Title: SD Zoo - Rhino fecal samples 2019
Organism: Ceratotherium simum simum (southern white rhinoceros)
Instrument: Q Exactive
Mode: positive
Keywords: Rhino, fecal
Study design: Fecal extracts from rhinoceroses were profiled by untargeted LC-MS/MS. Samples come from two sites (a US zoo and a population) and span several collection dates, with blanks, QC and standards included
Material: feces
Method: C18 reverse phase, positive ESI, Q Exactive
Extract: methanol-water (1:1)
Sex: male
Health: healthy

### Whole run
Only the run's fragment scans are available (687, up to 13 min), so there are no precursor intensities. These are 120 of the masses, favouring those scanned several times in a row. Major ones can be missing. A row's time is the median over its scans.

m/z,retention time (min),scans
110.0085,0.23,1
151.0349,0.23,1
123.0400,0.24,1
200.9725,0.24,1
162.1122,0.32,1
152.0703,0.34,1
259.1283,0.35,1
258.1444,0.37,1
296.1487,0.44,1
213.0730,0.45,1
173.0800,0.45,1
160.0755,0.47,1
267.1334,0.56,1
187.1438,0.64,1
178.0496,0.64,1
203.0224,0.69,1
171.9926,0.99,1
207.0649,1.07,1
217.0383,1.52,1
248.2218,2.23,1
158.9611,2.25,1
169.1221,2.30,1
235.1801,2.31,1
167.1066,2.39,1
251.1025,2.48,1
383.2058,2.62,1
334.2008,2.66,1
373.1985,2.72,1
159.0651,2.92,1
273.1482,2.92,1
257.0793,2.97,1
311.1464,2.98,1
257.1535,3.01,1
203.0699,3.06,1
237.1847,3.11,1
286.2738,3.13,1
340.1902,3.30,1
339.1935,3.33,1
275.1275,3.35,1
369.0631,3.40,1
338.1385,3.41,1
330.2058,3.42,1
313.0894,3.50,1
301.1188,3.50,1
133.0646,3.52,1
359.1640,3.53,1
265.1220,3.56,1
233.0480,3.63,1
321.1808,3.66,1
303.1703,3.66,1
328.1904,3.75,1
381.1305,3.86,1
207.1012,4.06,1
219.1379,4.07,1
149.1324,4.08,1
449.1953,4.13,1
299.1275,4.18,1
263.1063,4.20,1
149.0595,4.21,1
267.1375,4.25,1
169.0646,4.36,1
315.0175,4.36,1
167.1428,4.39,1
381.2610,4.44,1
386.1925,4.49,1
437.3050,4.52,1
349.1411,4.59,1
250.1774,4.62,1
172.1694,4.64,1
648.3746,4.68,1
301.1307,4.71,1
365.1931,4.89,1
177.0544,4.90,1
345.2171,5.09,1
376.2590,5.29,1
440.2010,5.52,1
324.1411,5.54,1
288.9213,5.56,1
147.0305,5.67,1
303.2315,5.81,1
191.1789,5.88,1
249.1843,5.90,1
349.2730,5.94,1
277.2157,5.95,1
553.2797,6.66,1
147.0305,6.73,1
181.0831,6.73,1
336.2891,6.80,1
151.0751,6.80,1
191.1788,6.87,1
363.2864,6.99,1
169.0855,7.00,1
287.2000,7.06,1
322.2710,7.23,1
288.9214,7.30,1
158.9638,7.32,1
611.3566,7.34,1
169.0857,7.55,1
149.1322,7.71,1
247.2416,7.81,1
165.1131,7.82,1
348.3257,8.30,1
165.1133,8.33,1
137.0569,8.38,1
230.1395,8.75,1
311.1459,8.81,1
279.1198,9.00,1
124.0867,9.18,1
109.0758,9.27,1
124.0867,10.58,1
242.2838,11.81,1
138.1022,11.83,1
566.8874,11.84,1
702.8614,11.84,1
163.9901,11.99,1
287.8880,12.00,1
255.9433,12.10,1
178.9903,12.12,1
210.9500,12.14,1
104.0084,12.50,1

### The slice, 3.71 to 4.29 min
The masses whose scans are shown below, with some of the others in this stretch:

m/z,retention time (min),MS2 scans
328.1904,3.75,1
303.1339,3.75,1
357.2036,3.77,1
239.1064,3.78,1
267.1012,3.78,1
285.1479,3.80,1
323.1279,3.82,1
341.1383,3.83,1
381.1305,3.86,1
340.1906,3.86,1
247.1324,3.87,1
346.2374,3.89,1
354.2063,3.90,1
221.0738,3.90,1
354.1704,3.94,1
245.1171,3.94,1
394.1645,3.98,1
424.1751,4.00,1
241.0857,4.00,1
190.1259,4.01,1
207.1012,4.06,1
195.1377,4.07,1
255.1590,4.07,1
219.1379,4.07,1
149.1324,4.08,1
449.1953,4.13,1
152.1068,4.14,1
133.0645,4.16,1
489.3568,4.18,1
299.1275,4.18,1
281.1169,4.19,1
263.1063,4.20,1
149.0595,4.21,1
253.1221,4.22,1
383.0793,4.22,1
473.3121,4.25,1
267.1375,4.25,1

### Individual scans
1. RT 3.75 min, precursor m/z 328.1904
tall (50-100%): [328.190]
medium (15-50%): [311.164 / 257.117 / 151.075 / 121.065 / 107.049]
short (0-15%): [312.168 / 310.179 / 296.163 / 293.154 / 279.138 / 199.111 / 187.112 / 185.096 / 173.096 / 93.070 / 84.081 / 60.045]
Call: Ion formula C20H26NO3+; adduct and structure open.

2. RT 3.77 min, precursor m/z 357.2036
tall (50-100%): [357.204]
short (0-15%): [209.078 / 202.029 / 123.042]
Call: Fragments: 209.078 C9H14NaO4+, 123.042 C5H8NaO2+. Best ion formula, uncertain: C20H30NaO4+.

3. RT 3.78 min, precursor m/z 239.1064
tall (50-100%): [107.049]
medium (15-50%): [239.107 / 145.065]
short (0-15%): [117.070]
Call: Fragments: 145.065 C10H9O+, 107.049 C7H7O+. C16H15O2+; most likely C16H14O2 as [M+H]+. No structure assigned.

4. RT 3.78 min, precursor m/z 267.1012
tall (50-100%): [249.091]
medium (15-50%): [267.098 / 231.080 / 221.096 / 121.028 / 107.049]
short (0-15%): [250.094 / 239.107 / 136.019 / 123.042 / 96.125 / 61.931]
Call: Assigned ions: 249.091 C17H13O2+, 231.080 C17H11O+, 107.049 C7H7O+. Ion formula C17H15O3+; adduct and structure open.

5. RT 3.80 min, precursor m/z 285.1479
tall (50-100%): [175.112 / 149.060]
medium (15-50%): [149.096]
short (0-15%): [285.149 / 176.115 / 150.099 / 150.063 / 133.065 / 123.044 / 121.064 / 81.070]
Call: Fragments: 175.112 C12H15O+, 149.060 C9H9O2+. Ion formula C18H21O3+; adduct and structure open.

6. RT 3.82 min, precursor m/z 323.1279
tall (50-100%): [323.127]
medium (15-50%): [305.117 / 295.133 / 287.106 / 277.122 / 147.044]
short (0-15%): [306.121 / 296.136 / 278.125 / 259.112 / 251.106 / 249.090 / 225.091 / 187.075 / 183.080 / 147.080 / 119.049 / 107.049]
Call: Peaks explained: 305.117 C20H17O3+, 295.133 C19H19O3+. Ion formula C20H19O4+; adduct and structure open.

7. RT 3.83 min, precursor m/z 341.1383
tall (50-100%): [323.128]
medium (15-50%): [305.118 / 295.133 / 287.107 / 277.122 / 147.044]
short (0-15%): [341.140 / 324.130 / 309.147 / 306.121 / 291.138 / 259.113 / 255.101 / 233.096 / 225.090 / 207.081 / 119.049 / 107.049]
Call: Assigned product ions: 323.128 C20H19O4+, 277.122 C19H17O2+. Ion formula C20H21O5+; adduct and structure open.

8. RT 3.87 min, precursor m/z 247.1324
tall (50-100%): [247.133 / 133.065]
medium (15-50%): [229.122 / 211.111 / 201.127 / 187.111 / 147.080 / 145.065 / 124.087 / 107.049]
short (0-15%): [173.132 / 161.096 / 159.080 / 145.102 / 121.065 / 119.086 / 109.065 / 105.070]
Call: Assigned product ions: 201.127 C14H17O+, 187.111 C13H15O+, 147.080 C10H11O+, 133.065 C9H9O+. Ion formula C15H19O3+; adduct and structure open.

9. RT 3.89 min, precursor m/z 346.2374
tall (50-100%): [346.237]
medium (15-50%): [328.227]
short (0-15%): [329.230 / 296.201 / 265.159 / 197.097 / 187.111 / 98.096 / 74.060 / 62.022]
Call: Assigned product ions: 328.227 C21H30NO2+, 265.159 C19H21O+, 187.111 C13H15O+. C21H32NO3+; most likely C21H31NO3 as [M+H]+. No structure assigned.

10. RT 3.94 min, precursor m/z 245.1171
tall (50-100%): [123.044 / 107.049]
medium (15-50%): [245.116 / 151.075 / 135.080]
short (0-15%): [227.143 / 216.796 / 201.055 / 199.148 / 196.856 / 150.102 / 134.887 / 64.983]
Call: Assigned product ions: 151.075 C9H11O2+, 123.044 C7H7O2+, 107.049 C7H7O+. C15H17O3+; most likely C15H16O3 as [M+H]+. No structure assigned.

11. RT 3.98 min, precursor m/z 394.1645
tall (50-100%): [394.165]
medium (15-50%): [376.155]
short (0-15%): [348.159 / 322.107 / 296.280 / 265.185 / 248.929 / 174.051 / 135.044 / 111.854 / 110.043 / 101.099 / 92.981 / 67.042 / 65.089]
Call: Mass differences fit H2O to 376.155, CH2O2 to 348.159. Assigned ions: 376.155 C23H22NO4+, 348.159 C22H22NO3+, 322.107 C19H16NO4+, 135.044 C8H7O2+. Best ion formula, uncertain: C23H24NO5+.

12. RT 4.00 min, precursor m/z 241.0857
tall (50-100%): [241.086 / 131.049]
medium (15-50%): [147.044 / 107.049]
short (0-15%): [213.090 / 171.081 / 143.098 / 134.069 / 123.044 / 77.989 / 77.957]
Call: Mass differences fit CO to 213.090. Peaks explained: 213.090 C14H13O2+, 147.044 C9H7O2+, 131.049 C9H7O+, 107.049 C7H7O+. [M+H]+ of C15H12O3; best candidate, uncertain: Phenoxodiol, Oc1ccc(C2=Cc3ccc(O)cc3OC2)cc1.
Ranked candidates for C15H12O3 [M+H]+:
Phenoxodiol, Oc1ccc(C2=Cc3ccc(O)cc3OC2)cc1, p=0.65
2-(4-hydroxyphenyl)-4H-chromen-7-ol, Oc1ccc(C2=CCc3ccc(O)cc3O2)cc1, p=0.11
5-[3-(4-hydroxyphenyl)propa-1,2-dienyl]benzene-1,3-diol, Oc1ccc(C=C=Cc2cc(O)cc(O)c2)cc1, p=0.05
4-(2H-chromen-3-yl)benzene-1,3-diol, Oc1ccc(C2=Cc3ccccc3OC2)c(O)c1, p=0.04
2-(3-hydroxyphenyl)-2H-chromen-7-ol, Oc1cccc(C2C=Cc3ccc(O)cc3O2)c1, p=0.03
other, p=0.12

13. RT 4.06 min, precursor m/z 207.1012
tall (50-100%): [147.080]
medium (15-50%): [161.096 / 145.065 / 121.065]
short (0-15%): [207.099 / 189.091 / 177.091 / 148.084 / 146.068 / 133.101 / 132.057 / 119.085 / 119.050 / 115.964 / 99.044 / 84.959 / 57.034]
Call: Fragments: 189.091 C12H13O2+, 161.096 C11H13O+, 147.080 C10H11O+, 145.065 C10H9O+, 121.065 C8H9O+, 119.085 C9H11+. Ion formula C12H15O3+; adduct and structure open.

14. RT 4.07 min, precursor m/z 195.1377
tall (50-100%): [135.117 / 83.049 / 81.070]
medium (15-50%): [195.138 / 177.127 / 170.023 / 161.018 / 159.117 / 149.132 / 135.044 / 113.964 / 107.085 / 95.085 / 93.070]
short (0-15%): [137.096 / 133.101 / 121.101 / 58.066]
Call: Assigned ions: 135.117 C10H15+, 81.070 C6H9+. C12H19O2+; most likely C12H18O2 as [M+H]+. No structure assigned.

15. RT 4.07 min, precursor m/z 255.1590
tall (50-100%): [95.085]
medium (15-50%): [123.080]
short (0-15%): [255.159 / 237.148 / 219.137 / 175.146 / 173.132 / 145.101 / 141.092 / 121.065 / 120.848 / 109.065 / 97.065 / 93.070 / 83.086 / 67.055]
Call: Ion formula C14H23O4+; adduct and structure open. Another ion of the same compound would help confirm this.

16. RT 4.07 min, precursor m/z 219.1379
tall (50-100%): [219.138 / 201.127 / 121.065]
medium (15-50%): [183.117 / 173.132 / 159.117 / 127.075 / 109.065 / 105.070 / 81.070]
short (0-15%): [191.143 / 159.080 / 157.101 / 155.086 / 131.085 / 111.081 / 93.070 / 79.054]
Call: Fragments: 201.127 C14H17O+, 121.065 C8H9O+. Ion formula C14H19O2+; adduct and structure open.

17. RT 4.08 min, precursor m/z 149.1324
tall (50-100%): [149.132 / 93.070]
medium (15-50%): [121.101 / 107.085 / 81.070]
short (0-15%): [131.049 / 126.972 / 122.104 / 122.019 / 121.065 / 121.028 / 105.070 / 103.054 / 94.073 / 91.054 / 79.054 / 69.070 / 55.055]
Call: Assigned ions: 121.101 C9H13+, 107.085 C8H11+, 93.070 C7H9+. Ion formula C11H17+; adduct and structure open.

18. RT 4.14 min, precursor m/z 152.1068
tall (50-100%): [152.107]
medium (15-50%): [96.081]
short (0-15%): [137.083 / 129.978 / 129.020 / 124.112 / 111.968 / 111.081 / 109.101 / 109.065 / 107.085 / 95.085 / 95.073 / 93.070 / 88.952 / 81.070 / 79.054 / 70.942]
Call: Fragments: 124.112 C8H14N+, 111.081 C7H11O+, 107.085 C8H11+, 96.081 C6H10N+, 93.070 C7H9+, 81.070 C6H9+. Ion formula C9H14NO+; adduct and structure open.

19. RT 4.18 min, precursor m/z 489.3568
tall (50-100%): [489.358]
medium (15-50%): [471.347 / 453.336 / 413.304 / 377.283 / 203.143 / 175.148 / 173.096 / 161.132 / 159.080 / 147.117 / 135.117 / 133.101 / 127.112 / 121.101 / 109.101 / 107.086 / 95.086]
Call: Assigned ions: 173.096 C12H13O+, 127.112 C8H15O+, 109.101 C8H13+. Ion formula C30H49O5+; adduct and structure open.

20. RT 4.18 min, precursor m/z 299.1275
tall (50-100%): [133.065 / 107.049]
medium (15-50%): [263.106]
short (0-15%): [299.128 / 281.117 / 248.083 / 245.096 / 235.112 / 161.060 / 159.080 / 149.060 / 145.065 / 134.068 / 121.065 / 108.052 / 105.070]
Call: Neutral formula C18H18O4 ([M+H]+); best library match Enterolactone, SMILES c1cc(O)cc(CC2C(=O)OCC2Cc2cccc(O)c2)c1.

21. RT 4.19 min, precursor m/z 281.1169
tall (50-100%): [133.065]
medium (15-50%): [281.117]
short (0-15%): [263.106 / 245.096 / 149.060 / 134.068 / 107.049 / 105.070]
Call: Comes out with scan 20, and the two masses fit one molecule, C18H18O4, as [M+H]+ there and [M+H-H2O]+ here. That would make the ion C18H17O3+.

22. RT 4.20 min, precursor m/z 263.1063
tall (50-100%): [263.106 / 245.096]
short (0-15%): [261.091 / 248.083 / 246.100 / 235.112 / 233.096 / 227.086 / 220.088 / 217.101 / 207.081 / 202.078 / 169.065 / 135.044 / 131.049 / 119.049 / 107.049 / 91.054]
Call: Elutes with scan 20, and the two masses fit one molecule, C18H18O4, as [M+H]+ there and [M+H-2H2O]+ here. That would make the ion C18H15O2+.

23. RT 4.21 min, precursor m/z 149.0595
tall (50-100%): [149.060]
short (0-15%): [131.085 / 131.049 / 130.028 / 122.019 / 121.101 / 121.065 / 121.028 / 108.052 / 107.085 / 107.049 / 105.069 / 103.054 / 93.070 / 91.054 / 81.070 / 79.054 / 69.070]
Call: Fragment formulas: 107.049 C7H7O+, 93.070 C7H9+. Ion formula C9H9O2+; adduct and structure open.

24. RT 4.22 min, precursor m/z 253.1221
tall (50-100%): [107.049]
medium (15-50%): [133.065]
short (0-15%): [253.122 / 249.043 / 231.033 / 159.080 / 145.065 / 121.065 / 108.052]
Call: Ion formula C17H17O2+; adduct and structure open.

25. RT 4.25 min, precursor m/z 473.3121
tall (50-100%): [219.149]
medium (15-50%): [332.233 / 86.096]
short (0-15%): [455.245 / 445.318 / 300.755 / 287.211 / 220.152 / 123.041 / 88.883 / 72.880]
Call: Peaks explained: 445.318 C25H41N4O3+, 332.233 C19H30N3O2+, 287.211 C18H27N2O+, 219.149 C13H19N2O+, 86.096 C5H12N+. Ion formula C26H41N4O4+; adduct and structure open.

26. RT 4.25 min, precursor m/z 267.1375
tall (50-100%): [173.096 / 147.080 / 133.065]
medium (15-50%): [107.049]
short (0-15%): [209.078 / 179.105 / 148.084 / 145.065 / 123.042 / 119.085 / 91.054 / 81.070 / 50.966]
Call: Fragment formulas: 173.096 C12H13O+, 147.080 C10H11O+. Ion formula C18H19O2+; adduct and structure open.

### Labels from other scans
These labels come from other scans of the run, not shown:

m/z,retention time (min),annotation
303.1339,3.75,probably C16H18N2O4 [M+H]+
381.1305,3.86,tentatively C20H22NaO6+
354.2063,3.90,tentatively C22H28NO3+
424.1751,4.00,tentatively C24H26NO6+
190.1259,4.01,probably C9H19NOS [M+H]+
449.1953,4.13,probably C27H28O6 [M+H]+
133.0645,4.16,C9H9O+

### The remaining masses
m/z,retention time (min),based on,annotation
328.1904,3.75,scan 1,C20H26NO3+
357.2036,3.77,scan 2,tentatively C20H30NaO4+
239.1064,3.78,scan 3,probably C16H14O2 [M+H]+
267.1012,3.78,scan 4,C17H15O3+
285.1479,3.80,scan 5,C18H21O3+
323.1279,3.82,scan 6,C20H19O4+
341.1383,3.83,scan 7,C20H21O5+
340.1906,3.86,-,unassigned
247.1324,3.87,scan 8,C15H19O3+
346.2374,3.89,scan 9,probably C21H31NO3 [M+H]+
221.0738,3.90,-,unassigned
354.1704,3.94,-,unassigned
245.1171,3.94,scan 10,probably C15H16O3 [M+H]+
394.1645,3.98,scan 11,tentatively C23H24NO5+
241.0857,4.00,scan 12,"tentatively Phenoxodiol, C15H12O3 [M+H]+"
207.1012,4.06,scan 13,C12H15O3+
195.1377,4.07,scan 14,probably C12H18O2 [M+H]+
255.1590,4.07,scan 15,probably C14H23O4+
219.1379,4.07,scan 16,C14H19O2+
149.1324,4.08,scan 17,C11H17+
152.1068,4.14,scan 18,C9H14NO+
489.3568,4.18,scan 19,C30H49O5+
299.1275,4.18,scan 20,"putatively Enterolactone, C18H18O4 [M+H]+"
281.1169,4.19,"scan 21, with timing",probably [M+H-H2O]+ of the molecule that gives 299.1275 (putatively Enterolactone)
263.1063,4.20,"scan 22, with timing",probably [M+H-2H2O]+ of the molecule that gives 299.1275 (putatively Enterolactone)
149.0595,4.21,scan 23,C9H9O2+
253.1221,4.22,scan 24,C17H17O2+
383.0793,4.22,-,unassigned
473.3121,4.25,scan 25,C26H41N4O4+
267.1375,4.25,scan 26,C18H19O2+

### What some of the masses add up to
- At 4.18 min, 3 masses probably come from one molecule, putatively Enterolactone (C18H18O4): 299.1275 [M+H]+, 281.1169 [M+H-H2O]+ and 263.1063 [M+H-2H2O]+.